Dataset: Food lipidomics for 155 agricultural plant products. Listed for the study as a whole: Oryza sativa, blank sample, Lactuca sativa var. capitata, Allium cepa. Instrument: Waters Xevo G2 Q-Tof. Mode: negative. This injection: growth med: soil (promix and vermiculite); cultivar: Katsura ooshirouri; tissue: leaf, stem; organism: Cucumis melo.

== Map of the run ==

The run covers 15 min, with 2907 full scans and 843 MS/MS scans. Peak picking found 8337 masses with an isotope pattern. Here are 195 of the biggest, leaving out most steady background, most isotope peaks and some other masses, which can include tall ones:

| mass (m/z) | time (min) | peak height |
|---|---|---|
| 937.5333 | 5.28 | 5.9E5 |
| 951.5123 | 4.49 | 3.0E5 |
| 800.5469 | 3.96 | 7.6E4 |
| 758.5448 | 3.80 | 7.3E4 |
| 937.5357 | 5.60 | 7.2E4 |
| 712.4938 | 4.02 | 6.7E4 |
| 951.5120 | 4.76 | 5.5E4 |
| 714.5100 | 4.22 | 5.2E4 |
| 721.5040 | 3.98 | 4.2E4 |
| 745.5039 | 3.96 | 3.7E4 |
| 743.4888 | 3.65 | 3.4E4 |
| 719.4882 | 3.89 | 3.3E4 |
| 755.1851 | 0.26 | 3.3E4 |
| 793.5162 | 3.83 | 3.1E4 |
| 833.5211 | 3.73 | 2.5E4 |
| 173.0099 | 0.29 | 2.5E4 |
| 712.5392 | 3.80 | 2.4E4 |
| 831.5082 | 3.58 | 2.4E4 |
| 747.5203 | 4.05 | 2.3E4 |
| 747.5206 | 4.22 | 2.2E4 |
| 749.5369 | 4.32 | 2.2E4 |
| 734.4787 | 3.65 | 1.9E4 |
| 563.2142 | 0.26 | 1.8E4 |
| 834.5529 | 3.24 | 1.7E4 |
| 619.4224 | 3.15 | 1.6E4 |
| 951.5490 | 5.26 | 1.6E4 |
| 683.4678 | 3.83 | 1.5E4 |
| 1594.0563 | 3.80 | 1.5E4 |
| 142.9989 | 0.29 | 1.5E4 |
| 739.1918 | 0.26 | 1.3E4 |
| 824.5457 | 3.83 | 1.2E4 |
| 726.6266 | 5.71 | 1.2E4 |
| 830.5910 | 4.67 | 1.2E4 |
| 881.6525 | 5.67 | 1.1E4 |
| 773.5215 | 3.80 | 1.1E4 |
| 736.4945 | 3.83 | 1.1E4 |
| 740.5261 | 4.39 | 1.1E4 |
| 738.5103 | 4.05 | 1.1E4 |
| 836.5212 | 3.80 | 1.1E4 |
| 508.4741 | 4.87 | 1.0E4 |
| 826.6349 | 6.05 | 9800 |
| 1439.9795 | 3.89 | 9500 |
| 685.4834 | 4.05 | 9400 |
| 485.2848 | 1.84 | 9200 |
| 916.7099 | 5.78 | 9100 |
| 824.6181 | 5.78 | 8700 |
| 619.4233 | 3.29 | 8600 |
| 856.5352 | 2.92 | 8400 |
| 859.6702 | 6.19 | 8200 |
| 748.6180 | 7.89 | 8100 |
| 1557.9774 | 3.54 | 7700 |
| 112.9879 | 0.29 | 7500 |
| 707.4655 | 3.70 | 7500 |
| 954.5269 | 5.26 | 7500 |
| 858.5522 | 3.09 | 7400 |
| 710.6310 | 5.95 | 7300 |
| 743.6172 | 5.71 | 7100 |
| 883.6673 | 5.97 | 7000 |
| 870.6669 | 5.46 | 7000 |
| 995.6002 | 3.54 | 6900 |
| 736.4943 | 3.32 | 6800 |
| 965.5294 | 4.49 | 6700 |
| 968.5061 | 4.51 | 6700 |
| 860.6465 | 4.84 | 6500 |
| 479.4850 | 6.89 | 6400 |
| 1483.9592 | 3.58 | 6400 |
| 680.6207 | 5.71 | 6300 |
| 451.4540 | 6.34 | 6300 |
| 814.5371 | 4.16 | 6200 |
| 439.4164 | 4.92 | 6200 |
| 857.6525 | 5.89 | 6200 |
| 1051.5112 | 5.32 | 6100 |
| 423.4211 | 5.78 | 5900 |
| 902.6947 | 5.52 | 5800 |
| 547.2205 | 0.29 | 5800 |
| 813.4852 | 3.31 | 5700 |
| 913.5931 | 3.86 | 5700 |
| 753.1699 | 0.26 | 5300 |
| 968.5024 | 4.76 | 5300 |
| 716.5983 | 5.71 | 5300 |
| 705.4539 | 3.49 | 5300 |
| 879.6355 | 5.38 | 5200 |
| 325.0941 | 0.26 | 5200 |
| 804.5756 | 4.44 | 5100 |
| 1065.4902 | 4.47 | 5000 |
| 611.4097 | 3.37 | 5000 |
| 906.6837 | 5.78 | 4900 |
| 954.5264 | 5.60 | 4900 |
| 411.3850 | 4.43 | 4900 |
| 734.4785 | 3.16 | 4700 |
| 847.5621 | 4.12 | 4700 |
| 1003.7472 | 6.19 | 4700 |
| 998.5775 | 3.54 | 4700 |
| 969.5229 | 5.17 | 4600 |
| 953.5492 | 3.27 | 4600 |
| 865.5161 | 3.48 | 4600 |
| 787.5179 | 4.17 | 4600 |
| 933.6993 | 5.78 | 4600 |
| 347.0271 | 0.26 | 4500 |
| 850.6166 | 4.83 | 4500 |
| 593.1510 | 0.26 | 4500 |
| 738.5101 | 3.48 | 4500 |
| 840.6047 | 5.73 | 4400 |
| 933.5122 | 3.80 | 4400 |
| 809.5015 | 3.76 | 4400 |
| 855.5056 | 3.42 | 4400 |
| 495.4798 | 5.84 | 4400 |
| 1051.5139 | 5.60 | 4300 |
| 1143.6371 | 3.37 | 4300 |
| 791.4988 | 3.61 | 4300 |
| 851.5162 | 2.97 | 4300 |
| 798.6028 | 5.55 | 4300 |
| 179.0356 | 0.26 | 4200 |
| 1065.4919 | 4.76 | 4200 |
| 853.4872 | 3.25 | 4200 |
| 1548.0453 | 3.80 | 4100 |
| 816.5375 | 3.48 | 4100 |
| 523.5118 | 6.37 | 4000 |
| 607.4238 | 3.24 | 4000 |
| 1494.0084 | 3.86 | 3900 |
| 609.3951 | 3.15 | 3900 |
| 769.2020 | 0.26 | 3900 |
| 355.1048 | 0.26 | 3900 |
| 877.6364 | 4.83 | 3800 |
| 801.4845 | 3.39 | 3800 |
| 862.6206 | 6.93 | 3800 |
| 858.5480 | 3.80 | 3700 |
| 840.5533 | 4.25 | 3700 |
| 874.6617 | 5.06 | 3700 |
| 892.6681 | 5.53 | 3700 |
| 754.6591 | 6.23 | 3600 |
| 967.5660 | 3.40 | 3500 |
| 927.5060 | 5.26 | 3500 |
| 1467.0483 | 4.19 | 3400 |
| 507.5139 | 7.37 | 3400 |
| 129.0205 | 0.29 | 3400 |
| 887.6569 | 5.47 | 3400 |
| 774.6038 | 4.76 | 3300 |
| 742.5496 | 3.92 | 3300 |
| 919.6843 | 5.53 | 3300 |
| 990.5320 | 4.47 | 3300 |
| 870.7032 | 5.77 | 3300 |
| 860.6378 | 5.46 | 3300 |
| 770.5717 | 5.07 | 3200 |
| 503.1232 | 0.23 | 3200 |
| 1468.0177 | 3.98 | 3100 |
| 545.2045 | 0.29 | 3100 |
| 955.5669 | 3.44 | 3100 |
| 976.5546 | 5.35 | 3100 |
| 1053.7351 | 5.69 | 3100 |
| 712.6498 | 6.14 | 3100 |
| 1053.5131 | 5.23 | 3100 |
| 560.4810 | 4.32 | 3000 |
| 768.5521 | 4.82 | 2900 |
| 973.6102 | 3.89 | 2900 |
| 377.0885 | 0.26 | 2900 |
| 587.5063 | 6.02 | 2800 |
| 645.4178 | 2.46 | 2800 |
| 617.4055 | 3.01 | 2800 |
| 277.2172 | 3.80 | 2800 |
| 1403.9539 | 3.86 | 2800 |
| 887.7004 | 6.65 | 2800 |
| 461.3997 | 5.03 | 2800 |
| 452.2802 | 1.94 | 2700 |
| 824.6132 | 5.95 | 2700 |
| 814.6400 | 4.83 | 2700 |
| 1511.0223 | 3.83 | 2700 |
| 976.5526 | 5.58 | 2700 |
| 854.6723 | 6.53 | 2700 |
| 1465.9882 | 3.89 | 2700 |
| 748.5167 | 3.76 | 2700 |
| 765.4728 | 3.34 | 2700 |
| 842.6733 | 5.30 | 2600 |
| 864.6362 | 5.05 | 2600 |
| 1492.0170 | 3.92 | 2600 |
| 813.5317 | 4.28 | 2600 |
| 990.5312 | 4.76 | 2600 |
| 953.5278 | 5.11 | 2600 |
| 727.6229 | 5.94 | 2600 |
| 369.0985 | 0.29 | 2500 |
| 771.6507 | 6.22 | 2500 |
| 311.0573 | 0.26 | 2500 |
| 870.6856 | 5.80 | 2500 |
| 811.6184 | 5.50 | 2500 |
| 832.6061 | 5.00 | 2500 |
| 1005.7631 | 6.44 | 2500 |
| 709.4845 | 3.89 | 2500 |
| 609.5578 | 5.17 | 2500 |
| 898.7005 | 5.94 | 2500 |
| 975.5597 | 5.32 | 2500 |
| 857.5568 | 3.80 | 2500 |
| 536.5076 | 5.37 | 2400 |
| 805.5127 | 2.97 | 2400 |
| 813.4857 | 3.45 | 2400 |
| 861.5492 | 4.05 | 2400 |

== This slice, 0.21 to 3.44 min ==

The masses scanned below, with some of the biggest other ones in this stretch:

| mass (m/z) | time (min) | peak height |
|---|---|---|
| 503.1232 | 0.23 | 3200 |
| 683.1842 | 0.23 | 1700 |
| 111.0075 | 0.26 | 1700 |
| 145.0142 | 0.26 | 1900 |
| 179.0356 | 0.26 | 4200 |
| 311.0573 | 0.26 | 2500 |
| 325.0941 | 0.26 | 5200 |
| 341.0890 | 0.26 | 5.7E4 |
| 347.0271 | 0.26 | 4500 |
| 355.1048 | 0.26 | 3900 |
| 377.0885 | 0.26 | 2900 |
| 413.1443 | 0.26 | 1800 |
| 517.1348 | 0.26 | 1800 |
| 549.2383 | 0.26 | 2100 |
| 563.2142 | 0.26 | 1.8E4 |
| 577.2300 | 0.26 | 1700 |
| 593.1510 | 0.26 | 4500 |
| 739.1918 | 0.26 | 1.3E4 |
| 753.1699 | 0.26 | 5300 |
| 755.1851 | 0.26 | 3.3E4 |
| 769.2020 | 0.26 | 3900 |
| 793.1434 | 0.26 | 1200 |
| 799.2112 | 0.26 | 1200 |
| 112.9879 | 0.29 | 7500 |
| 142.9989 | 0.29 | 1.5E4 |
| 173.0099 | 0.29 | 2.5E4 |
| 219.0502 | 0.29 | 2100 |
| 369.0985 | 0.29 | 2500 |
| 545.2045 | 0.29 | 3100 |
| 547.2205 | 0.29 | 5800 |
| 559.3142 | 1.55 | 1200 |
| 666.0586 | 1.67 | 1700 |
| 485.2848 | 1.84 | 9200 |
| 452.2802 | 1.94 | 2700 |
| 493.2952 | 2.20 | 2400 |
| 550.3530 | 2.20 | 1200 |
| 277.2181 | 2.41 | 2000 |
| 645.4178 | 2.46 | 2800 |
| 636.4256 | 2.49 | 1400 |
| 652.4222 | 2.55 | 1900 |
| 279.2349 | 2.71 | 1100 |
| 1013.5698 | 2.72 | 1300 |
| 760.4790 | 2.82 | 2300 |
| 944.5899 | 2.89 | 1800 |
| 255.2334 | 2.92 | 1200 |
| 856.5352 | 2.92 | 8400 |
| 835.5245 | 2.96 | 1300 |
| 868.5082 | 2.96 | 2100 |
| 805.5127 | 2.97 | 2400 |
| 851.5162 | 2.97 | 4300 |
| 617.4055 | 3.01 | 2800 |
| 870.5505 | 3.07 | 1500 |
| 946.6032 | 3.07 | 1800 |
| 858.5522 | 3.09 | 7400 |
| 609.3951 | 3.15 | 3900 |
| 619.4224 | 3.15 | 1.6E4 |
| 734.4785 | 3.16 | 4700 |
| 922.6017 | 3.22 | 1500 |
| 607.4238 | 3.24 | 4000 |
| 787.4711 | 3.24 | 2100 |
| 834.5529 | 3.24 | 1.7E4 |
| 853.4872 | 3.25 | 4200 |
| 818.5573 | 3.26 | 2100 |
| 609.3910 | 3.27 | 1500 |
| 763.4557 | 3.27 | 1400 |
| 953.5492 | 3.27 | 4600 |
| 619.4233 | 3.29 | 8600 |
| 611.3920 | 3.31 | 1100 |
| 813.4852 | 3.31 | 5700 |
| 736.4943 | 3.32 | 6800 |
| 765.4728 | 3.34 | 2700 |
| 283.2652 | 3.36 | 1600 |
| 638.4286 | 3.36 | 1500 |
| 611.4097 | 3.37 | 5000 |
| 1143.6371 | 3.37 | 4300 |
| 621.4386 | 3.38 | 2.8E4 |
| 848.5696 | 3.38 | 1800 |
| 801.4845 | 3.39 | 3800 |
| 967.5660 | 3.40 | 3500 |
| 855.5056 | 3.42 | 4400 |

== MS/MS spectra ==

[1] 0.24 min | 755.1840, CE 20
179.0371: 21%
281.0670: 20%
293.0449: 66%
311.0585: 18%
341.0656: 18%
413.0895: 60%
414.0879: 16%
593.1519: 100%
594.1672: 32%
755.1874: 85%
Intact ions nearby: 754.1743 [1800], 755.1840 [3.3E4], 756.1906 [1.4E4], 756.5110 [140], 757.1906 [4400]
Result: Tentatively O=C(C=Cc1ccc(O)c(O)c1)OCC1OC(OC2C(c3c(O)cc4oc(-c5ccc(O)cc5)cc(=O)c4c3O)OC(CO)C(O)C2O)C(O)C(O)C1O or a related isomer (C36H36O18, [M-H]-). (p = 0.52).
Candidates for C36H36O18 [M-H]-, with the chance of each:
O=C(C=Cc1ccc(O)c(O)c1)OCC1OC(OC2C(c3c(O)cc4oc(-c5ccc(O)cc5)cc(=O)c4c3O)OC(CO)C(O)C2O)C(O)C(O)C1O, p=0.19
O=C(C=Cc1ccc(O)c(O)c1)OCC1OC(OC2C(c3c(O)cc(O)c4c(=O)cc(-c5ccc(O)cc5)oc34)OC(CO)C(O)C2O)C(O)C(O)C1O (in silico), p=0.07
other, p=0.74

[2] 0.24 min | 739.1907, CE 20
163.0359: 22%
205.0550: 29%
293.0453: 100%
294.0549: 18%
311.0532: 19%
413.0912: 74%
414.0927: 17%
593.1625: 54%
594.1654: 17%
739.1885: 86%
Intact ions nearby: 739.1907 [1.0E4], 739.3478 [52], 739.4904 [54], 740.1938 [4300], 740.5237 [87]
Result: Likely Isovitexin 2''-(6'''-p-coumaroylglucoside), O=C(C=Cc1ccc(O)cc1)OCC1OC(OC2C(c3c(O)cc4oc(-c5ccc(O)cc5)cc(=O)c4c3O)OC(CO)C(O)C2O)C(O)C(O)C1O or a close isomer (C36H36O17, [M-H]-). (p = 0.84) Likely class: Flavonoids.

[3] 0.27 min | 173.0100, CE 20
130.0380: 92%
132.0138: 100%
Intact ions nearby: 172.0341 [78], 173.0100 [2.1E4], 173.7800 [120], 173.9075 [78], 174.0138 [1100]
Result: Tentative composition C6H5O6-. A better scan would help confirm this. Some main peaks are unassigned, so the spectrum may be mixed.

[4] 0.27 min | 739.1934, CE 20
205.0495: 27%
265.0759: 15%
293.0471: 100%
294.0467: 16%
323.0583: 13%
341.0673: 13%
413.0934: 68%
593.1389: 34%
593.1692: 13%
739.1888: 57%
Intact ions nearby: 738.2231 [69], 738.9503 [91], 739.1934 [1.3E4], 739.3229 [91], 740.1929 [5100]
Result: Composition C36H35O17-; not identified further. A better scan would help confirm this.

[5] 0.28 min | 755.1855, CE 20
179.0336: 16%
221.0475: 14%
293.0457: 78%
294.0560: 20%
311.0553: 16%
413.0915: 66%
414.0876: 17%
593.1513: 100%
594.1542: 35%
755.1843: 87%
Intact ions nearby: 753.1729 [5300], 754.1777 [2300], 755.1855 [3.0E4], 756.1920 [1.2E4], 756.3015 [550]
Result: Assigned ions: 593.1513 C27H29O15-, 413.0915 C14H21O14-, 311.0553 C17H11O6-, 293.0457 C17H9O5-. Tentatively O=C(C=Cc1ccc(O)c(O)c1)OCC1OC(OC2C(c3c(O)cc4oc(-c5ccc(O)cc5)cc(=O)c4c3O)OC(CO)C(O)C2O)C(O)C(O)C1O or a related isomer (C36H36O18, [M-H]-). (p = 0.52). Likely class: Flavonoids.
Candidates for C36H36O18 [M-H]-, with the chance of each:
O=C(C=Cc1ccc(O)c(O)c1)OCC1OC(OC2C(c3c(O)cc4oc(-c5ccc(O)cc5)cc(=O)c4c3O)OC(CO)C(O)C2O)C(O)C(O)C1O, p=0.19
O=C(C=Cc1ccc(O)c(O)c1)OCC1OC(OC2C(c3c(O)cc(O)c4c(=O)cc(-c5ccc(O)cc5)oc34)OC(CO)C(O)C2O)C(O)C(O)C1O (in silico), p=0.07
other, p=0.74

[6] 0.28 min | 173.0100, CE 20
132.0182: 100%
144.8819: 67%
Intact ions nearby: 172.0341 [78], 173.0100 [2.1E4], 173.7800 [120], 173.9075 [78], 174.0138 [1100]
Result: Tentative composition C6H5O6-. A better scan would help confirm this. Some main peaks are unassigned, so the spectrum may be mixed.

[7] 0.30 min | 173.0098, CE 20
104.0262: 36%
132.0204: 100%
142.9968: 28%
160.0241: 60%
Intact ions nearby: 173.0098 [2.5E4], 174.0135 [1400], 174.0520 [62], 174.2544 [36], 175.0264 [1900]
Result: Tentative composition C6H5O6-. Some main peaks are unassigned, so the spectrum may be mixed.

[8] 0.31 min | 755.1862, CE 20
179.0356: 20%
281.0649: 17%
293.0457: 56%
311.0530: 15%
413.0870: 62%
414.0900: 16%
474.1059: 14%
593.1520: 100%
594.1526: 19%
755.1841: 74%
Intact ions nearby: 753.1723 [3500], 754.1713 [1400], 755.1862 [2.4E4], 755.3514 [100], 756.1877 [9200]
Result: Tentatively O=C(C=Cc1ccc(O)c(O)c1)OCC1OC(OC2C(c3c(O)cc4oc(-c5ccc(O)cc5)cc(=O)c4c3O)OC(CO)C(O)C2O)C(O)C(O)C1O or a related isomer (C36H36O18, [M-H]-). (p = 0.52). Likely class: Flavonoids.
Candidates for C36H36O18 [M-H]-, with the chance of each:
O=C(C=Cc1ccc(O)c(O)c1)OCC1OC(OC2C(c3c(O)cc4oc(-c5ccc(O)cc5)cc(=O)c4c3O)OC(CO)C(O)C2O)C(O)C(O)C1O, p=0.19
O=C(C=Cc1ccc(O)c(O)c1)OCC1OC(OC2C(c3c(O)cc(O)c4c(=O)cc(-c5ccc(O)cc5)oc34)OC(CO)C(O)C2O)C(O)C(O)C1O (in silico), p=0.07
other, p=0.74

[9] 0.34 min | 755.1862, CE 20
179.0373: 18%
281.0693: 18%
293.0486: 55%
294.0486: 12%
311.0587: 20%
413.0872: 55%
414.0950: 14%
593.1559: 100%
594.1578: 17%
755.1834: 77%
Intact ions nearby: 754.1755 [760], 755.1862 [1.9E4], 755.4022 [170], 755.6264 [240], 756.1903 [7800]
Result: Composition C36H35O18-; not identified further. A better scan would help confirm this.

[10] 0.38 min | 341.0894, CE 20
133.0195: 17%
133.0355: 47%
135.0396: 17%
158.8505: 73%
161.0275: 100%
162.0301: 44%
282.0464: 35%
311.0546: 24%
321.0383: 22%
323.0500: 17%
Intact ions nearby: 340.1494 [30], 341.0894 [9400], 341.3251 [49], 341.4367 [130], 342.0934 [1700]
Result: Tentative composition C15H17O9-. A better scan would help confirm this. Some main peaks are unassigned, so the spectrum may be mixed.

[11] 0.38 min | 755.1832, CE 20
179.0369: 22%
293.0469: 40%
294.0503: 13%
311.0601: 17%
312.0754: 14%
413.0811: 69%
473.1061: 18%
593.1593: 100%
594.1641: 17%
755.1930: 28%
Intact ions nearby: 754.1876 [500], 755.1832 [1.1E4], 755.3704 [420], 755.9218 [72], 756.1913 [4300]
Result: Composition C36H35O18-; not identified further. A better scan would help confirm this.

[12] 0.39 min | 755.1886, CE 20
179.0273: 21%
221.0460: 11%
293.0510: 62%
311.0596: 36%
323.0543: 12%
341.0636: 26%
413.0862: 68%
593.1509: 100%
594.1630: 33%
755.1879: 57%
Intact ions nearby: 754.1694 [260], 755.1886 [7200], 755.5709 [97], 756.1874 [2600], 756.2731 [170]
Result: Ion C23H40N4O22P-; neutral C23H41N4O22P, RDBE 6; structure open.

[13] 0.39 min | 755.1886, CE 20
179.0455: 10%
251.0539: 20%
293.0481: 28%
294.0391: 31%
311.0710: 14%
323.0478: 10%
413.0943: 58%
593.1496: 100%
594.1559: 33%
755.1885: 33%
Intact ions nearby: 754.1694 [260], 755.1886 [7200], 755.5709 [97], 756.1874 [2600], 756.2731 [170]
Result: Ion C36H35O18-, likely [M-H]- of C36H36O18; structure open. (p = 0.89). Likely class: Flavonoids. A better scan would help confirm this.
Candidates for C36H36O18 [M-H]-, with the chance of each:
O=C(C=Cc1ccc(O)c(O)c1)OCC1OC(OC2C(c3c(O)cc4oc(-c5ccc(O)cc5)cc(=O)c4c3O)OC(CO)C(O)C2O)C(O)C(O)C1O, p=0.16
O=C(C=Cc1ccc(O)c(O)c1)OCC1OC(OC2C(c3c(O)cc(O)c4c(=O)cc(-c5ccc(O)cc5)oc34)OC(CO)C(O)C2O)C(O)C(O)C1O (in silico), p=0.11
Isoorientin 2''-[p-coumaroyl-(->6)-glucoside], O=C(C=Cc1ccc(O)cc1)OCC1OC(OC2C(c3c(O)cc4oc(-c5ccc(O)c(O)c5)cc(=O)c4c3O)OC(CO)C(O)C2O)C(O)C(O)C1O, p=0.03
other, p=0.70

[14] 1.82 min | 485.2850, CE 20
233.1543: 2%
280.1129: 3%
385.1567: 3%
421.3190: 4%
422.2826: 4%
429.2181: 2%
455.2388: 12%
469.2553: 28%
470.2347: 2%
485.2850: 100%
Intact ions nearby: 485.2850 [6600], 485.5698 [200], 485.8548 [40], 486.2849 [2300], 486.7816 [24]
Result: Tentative composition C29H42O4P-. A better scan would help confirm this.

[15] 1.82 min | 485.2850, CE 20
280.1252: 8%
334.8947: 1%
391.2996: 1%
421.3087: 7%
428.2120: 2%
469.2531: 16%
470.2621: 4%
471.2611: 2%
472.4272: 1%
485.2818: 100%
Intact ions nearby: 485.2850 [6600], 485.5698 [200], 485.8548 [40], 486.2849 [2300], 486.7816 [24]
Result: Tentative composition C29H42O4P-. A better scan would help confirm this.

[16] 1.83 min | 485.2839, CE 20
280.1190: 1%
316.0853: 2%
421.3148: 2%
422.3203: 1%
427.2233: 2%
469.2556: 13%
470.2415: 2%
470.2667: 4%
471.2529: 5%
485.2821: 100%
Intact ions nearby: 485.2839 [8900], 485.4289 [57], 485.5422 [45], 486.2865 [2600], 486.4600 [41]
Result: Tentative composition C29H42O4P-. A better scan would help confirm this.

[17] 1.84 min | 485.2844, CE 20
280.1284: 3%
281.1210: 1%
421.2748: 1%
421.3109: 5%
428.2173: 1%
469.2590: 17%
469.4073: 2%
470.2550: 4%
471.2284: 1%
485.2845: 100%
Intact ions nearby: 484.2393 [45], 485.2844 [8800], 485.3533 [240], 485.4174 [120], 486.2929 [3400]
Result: Tentative composition C29H42O4P-. A better scan would help confirm this.

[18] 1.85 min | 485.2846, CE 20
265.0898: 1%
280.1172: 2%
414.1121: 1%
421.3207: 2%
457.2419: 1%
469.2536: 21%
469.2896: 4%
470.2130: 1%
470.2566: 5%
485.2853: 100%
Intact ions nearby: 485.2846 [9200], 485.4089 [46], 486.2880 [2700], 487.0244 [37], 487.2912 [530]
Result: [M-H]- of C29H43O4P; best candidate, uncertain: CC(C)(C)c1cc2c(c(C(C)(C)C)c1)OP(=O)(O)Oc1c(cc(C(C)(C)C)cc1C(C)(C)C)C2. A better scan would help confirm this. (p = 0.58).
Candidates for C29H43O4P [M-H]-, with the chance of each:
CC(C)(C)c1cc2c(c(C(C)(C)C)c1)OP(=O)(O)Oc1c(cc(C(C)(C)C)cc1C(C)(C)C)C2, p=0.58
other, p=0.42

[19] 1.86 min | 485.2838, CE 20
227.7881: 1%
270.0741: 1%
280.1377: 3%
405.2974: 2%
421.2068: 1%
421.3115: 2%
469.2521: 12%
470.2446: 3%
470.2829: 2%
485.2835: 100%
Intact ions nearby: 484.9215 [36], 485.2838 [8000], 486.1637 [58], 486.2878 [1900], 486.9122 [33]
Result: [M-H]- of C29H43O4P; best candidate, uncertain: CC(C)(C)c1cc2c(c(C(C)(C)C)c1)OP(=O)(O)Oc1c(cc(C(C)(C)C)cc1C(C)(C)C)C2. A better scan would help confirm this. (p = 0.58).
Candidates for C29H43O4P [M-H]-, with the chance of each:
CC(C)(C)c1cc2c(c(C(C)(C)C)c1)OP(=O)(O)Oc1c(cc(C(C)(C)C)cc1C(C)(C)C)C2, p=0.58
other, p=0.42

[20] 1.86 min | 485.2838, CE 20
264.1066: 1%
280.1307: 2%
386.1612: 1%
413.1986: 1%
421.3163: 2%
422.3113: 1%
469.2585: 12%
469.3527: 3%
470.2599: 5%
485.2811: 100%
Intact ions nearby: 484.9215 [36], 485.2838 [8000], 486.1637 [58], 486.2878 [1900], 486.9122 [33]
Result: Tentative composition C29H42O4P-. A better scan would help confirm this.

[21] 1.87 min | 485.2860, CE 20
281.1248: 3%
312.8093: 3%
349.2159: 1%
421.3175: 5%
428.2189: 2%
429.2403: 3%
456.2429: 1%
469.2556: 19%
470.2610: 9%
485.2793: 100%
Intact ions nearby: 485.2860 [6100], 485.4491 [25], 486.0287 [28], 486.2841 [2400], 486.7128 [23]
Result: Tentative composition C29H42O4P-. A better scan would help confirm this.

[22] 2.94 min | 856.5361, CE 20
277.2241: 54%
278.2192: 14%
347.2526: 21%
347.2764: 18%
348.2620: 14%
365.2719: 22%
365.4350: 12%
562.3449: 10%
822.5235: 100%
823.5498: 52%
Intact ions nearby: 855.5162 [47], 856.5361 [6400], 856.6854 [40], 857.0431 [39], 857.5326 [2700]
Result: Tentative composition C45H79NO12P-.

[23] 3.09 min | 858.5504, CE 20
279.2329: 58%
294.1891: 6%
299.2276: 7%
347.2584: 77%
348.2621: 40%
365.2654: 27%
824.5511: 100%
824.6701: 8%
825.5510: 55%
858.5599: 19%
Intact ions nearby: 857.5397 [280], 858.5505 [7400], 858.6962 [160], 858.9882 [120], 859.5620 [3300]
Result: Tentative composition C45H81NO12P-. A better scan would help confirm this.

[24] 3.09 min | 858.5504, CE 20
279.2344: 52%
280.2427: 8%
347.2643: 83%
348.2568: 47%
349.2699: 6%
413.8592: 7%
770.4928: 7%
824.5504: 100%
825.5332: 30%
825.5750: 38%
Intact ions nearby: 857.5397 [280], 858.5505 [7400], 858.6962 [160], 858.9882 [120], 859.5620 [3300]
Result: Tentative composition C45H81NO12P-. A better scan would help confirm this.

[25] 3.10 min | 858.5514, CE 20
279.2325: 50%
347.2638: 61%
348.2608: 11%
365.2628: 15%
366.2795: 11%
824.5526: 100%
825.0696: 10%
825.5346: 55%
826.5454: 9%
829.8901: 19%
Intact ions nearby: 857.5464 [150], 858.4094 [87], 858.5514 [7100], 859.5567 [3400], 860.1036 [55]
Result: Tentative composition C45H81NO12P-. A better scan would help confirm this.

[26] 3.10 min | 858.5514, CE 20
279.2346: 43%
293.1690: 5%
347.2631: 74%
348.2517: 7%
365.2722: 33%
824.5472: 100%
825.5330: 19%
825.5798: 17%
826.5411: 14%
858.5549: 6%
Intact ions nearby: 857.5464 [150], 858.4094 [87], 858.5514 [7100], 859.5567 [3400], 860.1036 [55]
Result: Tentative composition C45H81NO12P-. A better scan would help confirm this. (p = 0.76)

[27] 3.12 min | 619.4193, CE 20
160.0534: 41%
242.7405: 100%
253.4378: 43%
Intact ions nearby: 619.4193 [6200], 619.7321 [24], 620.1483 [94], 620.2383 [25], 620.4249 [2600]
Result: Composition C36H59O8-; not identified further. A better scan would help confirm this. Some main peaks are unassigned, so the spectrum may be mixed.

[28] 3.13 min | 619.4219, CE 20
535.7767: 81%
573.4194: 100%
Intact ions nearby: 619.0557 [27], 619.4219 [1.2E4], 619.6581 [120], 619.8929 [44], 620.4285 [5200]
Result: Composition C36H59O8-; not identified further. A better scan would help confirm this.

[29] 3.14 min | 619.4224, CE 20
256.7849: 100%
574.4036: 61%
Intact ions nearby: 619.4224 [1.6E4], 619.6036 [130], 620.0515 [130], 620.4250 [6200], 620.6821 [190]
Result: Composition C36H59O8-; not identified further. A better scan would help confirm this. Some main peaks are unassigned, so the spectrum may be mixed.

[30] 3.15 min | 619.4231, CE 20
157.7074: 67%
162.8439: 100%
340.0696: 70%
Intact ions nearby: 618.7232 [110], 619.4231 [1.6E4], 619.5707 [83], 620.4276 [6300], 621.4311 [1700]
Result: Composition C36H59O8-; not identified further. A better scan would help confirm this. Some main peaks are unassigned, so the spectrum may be mixed.

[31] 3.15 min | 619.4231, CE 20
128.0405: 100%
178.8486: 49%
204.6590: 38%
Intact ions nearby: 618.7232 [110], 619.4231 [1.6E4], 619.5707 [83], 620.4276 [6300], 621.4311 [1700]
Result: Composition C36H59O8-; not identified further. A better scan would help confirm this. Some main peaks are unassigned, so the spectrum may be mixed.

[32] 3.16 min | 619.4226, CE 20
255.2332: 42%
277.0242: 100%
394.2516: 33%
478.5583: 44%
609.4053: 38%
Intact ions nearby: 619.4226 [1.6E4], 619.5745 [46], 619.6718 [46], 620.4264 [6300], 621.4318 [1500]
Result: Composition C36H59O8-; not identified further. A better scan would help confirm this.

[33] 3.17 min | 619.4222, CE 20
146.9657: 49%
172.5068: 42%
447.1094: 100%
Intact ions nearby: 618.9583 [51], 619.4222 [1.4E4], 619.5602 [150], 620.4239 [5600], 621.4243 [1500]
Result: Composition C36H59O8-; not identified further. A better scan would help confirm this. Some main peaks are unassigned, so the spectrum may be mixed.

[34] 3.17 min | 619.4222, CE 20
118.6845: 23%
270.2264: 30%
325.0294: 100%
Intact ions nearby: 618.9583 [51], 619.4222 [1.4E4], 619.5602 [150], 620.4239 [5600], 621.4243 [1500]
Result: Composition C36H59O8-; not identified further. A better scan would help confirm this.

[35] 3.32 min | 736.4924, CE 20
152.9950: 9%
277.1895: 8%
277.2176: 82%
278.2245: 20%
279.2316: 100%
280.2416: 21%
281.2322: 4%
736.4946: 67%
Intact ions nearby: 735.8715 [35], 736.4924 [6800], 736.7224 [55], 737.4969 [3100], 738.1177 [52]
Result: Ion C41H71NO8P-, likely [M-H]- of C41H72NO8P; structure open. (p = 0.96) Likely class: Glycerophospholipids.

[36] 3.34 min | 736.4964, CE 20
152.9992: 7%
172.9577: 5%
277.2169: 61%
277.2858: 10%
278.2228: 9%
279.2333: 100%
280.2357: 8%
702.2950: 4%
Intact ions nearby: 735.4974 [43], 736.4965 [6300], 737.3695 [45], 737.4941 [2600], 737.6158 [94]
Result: Assigned product ions: 279.2333 C18H31O2-, 277.2169 C18H29O2-. Ion C41H71NO8P-, likely [M-H]- of C41H72NO8P; structure open. (p = 0.97) Likely class: Glycerophospholipids.

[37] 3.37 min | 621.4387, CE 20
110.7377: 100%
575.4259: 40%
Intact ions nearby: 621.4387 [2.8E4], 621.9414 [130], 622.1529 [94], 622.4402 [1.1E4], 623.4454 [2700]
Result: Composition C36H61O8-; not identified further. A better scan would help confirm this. Some main peaks are unassigned, so the spectrum may be mixed.

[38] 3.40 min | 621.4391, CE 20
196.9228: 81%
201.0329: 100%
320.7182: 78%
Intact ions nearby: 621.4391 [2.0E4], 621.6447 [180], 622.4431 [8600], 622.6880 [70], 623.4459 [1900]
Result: Tentative composition C36H61O8-. A better scan would help confirm this. Some main peaks are unassigned, so the spectrum may be mixed.

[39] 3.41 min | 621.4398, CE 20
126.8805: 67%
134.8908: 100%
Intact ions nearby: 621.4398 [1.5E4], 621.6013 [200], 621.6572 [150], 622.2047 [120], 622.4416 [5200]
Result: Composition C36H61O8-; not identified further. A better scan would help confirm this. Some main peaks are unassigned, so the spectrum may be mixed.

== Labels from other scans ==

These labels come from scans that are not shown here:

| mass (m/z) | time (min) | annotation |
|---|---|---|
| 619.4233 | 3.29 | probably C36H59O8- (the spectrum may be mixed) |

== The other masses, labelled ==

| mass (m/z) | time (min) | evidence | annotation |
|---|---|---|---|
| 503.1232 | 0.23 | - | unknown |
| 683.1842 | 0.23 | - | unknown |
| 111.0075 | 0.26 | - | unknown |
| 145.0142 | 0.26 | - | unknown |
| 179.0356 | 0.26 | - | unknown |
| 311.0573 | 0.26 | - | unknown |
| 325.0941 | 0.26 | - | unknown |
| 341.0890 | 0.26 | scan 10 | tentatively C15H17O9- (the spectrum may be mixed) |
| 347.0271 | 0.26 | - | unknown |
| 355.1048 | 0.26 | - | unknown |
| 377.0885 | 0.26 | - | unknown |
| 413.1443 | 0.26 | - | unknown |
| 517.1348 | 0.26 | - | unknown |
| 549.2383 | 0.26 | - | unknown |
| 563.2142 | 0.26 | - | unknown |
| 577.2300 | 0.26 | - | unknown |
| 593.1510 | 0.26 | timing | probably an in-source fragment of the molecule that gives 755.1851 (C36H36O18) |
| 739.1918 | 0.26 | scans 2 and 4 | likely Isovitexin 2''-(6'''-p-coumaroylglucoside) or an isomer, C36H36O17 [M-H]- |
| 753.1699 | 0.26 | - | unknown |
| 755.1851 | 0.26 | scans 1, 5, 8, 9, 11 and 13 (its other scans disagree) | tentatively O=C(C=Cc1ccc(O)c(O)c1)OCC1OC(OC2C(c3c(O)cc4oc(-c5ccc(O)cc5)cc(=O)c4c3O)OC(CO)C(O)C2O)C(O)C(O)C1O or an isomer, C36H36O18 [M-H]- |
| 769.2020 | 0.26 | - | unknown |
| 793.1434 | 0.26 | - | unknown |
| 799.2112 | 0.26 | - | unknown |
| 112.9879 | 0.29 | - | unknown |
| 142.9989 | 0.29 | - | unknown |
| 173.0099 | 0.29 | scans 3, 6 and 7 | tentatively C6H5O6- (the spectrum may be mixed) |
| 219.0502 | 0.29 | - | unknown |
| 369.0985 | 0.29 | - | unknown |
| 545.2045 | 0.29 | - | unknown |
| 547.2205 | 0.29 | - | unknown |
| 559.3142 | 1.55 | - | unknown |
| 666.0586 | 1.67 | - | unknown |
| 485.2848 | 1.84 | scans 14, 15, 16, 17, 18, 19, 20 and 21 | tentatively CC(C)(C)c1cc2c(c(C(C)(C)C)c1)OP(=O)(O)Oc1c(cc(C(C)(C)C)cc1C(C)(C)C)C2, C29H43O4P [M-H]-, usually a lab contaminant |
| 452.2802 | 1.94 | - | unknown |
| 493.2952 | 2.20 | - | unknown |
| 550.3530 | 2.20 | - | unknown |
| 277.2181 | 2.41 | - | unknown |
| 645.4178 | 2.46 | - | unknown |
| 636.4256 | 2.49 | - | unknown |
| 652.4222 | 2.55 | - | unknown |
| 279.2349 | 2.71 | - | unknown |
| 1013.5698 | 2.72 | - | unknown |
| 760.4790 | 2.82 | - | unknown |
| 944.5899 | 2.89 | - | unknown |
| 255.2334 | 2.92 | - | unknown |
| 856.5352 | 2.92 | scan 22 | tentatively C45H79NO12P- |
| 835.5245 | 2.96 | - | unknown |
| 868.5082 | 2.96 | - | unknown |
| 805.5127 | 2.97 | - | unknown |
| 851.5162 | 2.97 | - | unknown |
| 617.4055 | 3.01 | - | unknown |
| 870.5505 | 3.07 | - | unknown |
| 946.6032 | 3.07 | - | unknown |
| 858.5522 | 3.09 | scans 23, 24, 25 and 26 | tentatively C45H81NO12P- |
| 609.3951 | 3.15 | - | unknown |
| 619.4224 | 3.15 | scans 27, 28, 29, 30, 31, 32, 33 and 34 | probably C36H59O8- (the spectrum may be mixed) |
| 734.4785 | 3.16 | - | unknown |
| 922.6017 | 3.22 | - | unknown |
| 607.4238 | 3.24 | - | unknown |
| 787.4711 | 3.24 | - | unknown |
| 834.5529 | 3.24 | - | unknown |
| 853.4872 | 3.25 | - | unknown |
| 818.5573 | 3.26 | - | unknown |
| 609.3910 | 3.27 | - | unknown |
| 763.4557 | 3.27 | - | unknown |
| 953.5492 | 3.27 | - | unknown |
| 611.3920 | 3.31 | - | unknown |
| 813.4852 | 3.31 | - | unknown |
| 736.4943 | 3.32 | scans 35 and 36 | probably C41H72NO8P [M-H]- |
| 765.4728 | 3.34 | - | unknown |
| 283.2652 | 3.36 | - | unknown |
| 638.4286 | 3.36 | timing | probably [M+NO3]- of the molecule that gives 621.4386 (C35H60O6) |
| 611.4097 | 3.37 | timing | probably [M+Cl]- of the molecule that gives 621.4386 (C35H60O6) |
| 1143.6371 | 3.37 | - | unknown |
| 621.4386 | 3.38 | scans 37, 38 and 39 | probably C36H61O8- (the spectrum may be mixed), which with 611.4097 and 638.4286 fits [M+HCOO]- of C35H60O6 |
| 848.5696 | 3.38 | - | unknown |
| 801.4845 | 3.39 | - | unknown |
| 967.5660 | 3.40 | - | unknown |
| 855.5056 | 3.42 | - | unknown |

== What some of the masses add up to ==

- At 0.26 min, 2 masses probably come from one molecule, tentatively O=C(C=Cc1ccc(O)c(O)c1)OCC1OC(OC2C(c3c(O)cc4oc(-c5ccc(O)cc5)cc(=O)c4c3O)OC(CO)C(O)C2O)C(O)C(O)C1O or an isomer (C36H36O18): 755.1851 [M-H]- and 593.1510 fragment.
- At 3.38 min, 3 masses probably come from one molecule, C35H60O6: 621.4386 [M+HCOO]-, 611.4097 [M+Cl]- and 638.4286 [M+NO3]-.